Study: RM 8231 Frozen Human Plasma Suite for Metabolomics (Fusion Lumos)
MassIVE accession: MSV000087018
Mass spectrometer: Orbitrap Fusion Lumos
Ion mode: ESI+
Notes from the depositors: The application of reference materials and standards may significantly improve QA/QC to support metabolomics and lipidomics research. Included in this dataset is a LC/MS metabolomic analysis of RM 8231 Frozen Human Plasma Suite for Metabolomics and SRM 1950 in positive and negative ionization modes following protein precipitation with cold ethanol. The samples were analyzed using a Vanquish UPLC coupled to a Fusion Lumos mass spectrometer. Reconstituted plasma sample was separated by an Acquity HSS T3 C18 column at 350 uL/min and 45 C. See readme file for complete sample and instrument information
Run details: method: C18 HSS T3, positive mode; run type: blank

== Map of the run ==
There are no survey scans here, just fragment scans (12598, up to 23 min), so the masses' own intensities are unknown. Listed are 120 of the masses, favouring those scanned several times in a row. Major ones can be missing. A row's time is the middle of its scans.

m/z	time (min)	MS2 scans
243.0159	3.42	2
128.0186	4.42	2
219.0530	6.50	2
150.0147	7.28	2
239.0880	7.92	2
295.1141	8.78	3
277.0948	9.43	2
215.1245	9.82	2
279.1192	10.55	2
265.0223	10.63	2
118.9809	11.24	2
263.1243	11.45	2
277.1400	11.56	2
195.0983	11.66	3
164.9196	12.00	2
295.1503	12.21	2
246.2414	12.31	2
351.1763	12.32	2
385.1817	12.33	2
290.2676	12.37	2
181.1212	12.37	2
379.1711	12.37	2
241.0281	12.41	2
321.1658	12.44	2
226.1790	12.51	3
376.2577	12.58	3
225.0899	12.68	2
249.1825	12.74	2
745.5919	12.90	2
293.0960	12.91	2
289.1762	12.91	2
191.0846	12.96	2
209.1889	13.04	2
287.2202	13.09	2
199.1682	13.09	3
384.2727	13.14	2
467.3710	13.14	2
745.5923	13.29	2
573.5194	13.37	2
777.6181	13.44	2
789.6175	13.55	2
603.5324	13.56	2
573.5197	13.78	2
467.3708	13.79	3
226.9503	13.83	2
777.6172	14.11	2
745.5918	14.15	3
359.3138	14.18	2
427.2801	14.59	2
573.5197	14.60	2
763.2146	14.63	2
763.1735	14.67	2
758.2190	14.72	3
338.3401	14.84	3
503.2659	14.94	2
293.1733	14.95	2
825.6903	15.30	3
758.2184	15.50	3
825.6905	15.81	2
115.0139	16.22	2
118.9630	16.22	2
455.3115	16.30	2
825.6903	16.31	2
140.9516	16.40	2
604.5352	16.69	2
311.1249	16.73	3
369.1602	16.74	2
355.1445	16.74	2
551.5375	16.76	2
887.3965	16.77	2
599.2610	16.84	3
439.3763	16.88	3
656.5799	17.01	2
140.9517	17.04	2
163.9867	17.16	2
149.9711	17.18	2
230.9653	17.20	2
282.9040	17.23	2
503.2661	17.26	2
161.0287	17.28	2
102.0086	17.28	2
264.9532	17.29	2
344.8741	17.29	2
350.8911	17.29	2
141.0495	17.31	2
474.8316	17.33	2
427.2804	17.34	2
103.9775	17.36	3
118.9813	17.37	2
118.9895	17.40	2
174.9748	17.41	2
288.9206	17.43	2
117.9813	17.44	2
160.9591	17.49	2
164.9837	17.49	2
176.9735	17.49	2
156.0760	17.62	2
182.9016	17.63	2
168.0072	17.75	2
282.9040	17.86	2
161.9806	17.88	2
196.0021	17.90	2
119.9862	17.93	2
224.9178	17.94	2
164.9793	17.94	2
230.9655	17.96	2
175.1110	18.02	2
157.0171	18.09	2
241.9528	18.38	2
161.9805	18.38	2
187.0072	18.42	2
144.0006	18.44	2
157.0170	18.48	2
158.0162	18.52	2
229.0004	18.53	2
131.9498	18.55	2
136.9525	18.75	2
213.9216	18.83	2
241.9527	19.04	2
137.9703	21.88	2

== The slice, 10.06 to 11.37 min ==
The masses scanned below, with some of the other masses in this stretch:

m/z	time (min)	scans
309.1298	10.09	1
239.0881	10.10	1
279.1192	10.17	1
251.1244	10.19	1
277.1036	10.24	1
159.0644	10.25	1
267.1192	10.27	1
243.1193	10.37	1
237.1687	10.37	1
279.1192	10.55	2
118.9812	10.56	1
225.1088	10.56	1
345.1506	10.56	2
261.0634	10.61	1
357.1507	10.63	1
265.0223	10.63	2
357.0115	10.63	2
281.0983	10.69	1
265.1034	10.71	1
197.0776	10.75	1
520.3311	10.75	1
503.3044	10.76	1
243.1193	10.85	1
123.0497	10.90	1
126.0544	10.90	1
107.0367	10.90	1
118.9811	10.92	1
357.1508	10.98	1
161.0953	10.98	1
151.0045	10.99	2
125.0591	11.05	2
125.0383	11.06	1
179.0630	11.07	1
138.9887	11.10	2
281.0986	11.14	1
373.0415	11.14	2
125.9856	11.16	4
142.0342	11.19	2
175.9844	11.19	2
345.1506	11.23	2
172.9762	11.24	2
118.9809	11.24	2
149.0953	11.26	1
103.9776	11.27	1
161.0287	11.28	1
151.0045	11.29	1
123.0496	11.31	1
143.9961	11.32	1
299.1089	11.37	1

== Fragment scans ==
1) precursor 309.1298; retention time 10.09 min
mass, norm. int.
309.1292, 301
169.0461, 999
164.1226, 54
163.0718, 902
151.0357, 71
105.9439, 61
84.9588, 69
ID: C14H22NaO6+; most likely C14H22O6 as [M+Na]+. No structure assigned.
Peaks:
  151.0357 = C6H8NaO3+
  163.0718 = C8H12NaO2+
  169.0461 = C6H10NaO4+
  309.1292 = C14H22NaO6+ (precursor)

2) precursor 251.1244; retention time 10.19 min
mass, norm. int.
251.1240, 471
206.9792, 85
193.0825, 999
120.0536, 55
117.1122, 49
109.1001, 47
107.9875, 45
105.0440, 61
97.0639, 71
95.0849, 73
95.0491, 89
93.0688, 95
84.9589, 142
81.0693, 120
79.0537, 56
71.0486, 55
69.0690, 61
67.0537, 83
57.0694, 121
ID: C12H20NaO4+; most likely C12H20O4 as [M+Na]+. No structure assigned.
Peaks:
  57.0694 = C4H9+
  67.0537 = C5H7+
  69.0690 = C5H9+
  71.0486 = C4H7O+
  79.0537 = C6H7+
  81.0693 = C6H9+
  93.0688 = C7H9+
  95.0491 = C6H7O+
  95.0849 = C7H11+
  97.0639 = C6H9O+
  109.1001 = C8H13+
  193.0825 = C9H14NaO3+ (C3H6O lost)
  251.1240 = C12H20NaO4+ (precursor)

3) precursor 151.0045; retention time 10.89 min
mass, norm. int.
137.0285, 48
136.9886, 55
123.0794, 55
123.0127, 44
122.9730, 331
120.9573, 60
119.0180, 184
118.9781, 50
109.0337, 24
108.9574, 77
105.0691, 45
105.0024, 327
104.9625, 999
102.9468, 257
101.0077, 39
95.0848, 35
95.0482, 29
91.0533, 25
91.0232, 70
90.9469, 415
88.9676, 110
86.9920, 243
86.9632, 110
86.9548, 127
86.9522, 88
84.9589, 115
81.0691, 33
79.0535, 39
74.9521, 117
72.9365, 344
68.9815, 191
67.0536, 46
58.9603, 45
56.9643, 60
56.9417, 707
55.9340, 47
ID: Reads as inorganic or metal-containing ion.

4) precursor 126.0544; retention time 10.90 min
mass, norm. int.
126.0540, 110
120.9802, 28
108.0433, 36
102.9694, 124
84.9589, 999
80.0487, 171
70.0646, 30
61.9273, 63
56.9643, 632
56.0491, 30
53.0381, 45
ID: C6H8NO2+; most likely C6H7NO2 as [M+H]+. No structure assigned. Much of the strong signal is not assigned to this ion.

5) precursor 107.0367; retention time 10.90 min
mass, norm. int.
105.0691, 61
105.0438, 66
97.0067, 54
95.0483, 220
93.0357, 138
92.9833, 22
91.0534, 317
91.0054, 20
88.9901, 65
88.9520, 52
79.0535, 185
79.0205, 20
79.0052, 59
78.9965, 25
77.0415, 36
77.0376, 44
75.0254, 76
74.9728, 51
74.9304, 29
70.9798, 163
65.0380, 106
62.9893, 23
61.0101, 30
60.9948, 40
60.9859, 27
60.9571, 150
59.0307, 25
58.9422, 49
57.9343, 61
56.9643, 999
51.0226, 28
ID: By mass alone: 65.0380 C5H5+.

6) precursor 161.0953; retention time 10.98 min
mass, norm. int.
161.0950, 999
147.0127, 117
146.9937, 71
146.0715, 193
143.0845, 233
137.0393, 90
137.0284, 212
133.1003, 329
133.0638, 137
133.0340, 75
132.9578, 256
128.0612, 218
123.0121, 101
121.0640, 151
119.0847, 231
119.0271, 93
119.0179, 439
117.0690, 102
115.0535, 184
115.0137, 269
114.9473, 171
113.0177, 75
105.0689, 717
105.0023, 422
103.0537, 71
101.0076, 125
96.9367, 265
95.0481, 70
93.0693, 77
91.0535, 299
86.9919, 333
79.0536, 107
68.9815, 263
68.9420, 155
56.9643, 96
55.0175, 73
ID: Ion formula C11H13O+; adduct and structure open. A better scan would help confirm this.

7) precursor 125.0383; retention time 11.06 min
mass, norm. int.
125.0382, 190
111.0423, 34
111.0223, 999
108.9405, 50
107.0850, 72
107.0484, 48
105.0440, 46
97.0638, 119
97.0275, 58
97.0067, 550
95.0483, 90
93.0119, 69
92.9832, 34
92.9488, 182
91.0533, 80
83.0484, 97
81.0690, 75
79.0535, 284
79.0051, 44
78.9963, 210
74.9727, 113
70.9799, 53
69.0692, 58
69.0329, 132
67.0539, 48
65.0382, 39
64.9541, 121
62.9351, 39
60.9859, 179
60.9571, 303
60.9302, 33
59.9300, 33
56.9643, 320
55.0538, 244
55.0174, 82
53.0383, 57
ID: Precursor loses C2H4 to 97.0067, C2H6O to 78.9963.

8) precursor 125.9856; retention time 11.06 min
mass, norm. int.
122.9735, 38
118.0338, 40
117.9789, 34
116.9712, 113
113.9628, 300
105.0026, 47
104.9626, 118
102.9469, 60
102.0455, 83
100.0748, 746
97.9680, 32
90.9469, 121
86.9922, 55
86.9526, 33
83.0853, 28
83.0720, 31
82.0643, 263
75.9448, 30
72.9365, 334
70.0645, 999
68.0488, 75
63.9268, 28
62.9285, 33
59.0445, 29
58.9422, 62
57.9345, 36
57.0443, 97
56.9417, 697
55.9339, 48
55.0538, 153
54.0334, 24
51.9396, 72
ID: No confident match or formula.

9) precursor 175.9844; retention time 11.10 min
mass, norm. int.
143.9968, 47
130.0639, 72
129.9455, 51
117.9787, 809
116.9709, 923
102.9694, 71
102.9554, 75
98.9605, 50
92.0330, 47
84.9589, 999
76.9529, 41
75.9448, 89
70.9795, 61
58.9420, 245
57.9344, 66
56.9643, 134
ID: Reads as inorganic or metal-containing ion.

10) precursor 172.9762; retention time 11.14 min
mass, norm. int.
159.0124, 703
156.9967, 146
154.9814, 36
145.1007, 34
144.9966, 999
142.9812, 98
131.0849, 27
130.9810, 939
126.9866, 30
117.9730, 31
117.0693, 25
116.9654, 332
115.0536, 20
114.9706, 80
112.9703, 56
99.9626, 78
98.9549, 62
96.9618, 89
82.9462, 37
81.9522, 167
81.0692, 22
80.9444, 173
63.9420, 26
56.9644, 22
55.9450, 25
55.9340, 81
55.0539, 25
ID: Reads as inorganic or metal-containing ion.

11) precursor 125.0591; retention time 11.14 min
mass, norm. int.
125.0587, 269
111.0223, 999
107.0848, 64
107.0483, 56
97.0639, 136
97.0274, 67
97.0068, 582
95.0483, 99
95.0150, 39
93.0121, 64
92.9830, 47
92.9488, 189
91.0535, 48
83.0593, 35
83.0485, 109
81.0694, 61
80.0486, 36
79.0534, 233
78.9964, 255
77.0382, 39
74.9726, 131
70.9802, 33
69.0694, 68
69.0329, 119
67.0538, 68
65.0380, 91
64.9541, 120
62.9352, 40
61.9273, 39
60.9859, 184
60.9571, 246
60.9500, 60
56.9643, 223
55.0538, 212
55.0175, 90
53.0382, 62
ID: C7H9O2+; most likely C7H8O2 as [M+H]+. No structure assigned. Much of the strong signal is not assigned to this ion.

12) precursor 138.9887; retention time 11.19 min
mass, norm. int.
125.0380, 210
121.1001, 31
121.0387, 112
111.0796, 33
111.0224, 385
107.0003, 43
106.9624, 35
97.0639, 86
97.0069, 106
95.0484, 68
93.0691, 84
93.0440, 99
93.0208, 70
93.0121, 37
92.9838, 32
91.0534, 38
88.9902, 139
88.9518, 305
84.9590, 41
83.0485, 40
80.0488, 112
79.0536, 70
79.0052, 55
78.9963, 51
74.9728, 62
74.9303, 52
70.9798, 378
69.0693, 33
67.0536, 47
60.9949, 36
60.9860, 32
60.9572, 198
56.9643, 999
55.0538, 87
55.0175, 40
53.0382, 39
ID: Likely calcium adduct ion: CaC5H7S+.

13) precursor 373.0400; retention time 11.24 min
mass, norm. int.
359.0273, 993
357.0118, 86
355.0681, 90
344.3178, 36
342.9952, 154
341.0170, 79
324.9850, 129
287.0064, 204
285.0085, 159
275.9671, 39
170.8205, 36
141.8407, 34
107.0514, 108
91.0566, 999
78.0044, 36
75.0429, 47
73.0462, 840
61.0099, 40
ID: Reads as siloxane background ion.

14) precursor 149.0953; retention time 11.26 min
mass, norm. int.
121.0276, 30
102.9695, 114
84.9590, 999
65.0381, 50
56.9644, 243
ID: Ion formula probably C10H13O+. Much of the strong signal is not assigned to this ion.

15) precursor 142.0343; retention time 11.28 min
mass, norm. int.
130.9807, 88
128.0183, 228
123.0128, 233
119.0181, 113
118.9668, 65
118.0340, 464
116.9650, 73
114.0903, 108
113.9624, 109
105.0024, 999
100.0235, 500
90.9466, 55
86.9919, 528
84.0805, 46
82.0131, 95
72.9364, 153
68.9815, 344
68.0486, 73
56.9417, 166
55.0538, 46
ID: Precursor loses C2H2O to 100.0235.

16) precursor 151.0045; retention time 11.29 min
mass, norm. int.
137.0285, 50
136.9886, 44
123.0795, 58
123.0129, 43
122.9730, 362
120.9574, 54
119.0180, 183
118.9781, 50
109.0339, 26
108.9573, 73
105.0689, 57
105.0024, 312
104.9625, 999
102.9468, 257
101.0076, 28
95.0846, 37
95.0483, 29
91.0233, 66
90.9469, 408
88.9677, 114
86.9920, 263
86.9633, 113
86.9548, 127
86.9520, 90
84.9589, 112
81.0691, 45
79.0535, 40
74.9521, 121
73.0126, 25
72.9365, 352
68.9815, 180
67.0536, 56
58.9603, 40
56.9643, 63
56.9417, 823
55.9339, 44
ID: Reads as inorganic or metal-containing ion.

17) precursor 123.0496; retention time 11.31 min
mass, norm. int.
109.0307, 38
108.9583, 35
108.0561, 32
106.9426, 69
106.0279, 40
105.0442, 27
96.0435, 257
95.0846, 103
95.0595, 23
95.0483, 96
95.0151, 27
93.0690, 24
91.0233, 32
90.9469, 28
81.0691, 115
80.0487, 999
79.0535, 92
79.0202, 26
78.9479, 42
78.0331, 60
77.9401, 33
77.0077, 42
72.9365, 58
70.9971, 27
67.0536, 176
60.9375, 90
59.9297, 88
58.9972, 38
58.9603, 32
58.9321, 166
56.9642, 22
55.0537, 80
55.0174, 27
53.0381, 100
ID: Not annotated.

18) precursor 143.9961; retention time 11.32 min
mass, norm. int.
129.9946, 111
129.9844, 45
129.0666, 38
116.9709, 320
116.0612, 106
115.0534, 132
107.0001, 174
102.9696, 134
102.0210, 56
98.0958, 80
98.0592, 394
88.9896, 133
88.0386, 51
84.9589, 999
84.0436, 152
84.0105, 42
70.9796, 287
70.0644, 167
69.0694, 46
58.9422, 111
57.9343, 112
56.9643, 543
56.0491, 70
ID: No annotation.

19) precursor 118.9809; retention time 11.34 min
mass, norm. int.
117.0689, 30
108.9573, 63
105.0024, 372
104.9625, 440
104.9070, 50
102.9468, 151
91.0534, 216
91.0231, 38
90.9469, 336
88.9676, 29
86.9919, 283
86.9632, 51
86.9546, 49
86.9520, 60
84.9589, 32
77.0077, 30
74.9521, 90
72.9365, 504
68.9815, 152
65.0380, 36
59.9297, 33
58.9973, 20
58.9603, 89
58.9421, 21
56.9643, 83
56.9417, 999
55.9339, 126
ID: Reads as inorganic or metal-containing ion.

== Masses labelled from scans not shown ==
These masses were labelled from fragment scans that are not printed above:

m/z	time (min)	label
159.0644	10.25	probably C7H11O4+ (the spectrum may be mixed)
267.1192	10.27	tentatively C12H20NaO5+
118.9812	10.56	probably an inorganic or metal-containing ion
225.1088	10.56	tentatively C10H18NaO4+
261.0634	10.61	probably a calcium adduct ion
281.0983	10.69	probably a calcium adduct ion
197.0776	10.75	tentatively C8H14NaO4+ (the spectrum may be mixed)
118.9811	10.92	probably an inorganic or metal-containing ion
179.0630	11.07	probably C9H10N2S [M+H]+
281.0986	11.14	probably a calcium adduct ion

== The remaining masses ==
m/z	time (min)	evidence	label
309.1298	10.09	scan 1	probably C14H22O6 [M+Na]+
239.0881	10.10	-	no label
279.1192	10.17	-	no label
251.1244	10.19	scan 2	probably C12H20O4 [M+Na]+
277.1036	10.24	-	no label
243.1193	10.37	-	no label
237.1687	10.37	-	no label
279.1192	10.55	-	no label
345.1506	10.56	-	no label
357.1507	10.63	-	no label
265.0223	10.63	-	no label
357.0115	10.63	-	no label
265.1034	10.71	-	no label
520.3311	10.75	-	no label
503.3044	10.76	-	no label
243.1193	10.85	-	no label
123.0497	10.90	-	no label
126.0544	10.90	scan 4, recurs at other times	probably C6H7NO2 [M+H]+ (the spectrum may be mixed) (perhaps background, or a peak's tail)
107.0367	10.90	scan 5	no label
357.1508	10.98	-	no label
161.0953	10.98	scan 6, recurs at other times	probably C11H13O+ (perhaps background, or a peak's tail)
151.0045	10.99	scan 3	probably an inorganic or metal-containing ion
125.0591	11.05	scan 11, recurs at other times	probably C7H8O2 [M+H]+ (the spectrum may be mixed) (perhaps background, or a peak's tail)
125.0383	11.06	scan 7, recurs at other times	no label (perhaps background, or a peak's tail)
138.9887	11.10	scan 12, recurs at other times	probably a calcium adduct ion (perhaps background, or a peak's tail)
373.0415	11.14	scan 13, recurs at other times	probably a siloxane background ion (perhaps background, or a peak's tail)
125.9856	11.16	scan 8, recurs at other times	no label (perhaps background, or a peak's tail)
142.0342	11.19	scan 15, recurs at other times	no label (perhaps background, or a peak's tail)
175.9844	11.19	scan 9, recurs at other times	probably an inorganic or metal-containing ion (perhaps background, or a peak's tail)
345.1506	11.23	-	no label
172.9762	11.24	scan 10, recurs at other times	probably an inorganic or metal-containing ion (perhaps background, or a peak's tail)
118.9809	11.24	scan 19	probably an inorganic or metal-containing ion
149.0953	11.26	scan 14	tentatively C10H13O+ (the spectrum may be mixed)
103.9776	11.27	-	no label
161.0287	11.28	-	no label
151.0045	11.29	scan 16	probably an inorganic or metal-containing ion
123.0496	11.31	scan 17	no label
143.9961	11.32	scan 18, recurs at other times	no label (perhaps background, or a peak's tail)
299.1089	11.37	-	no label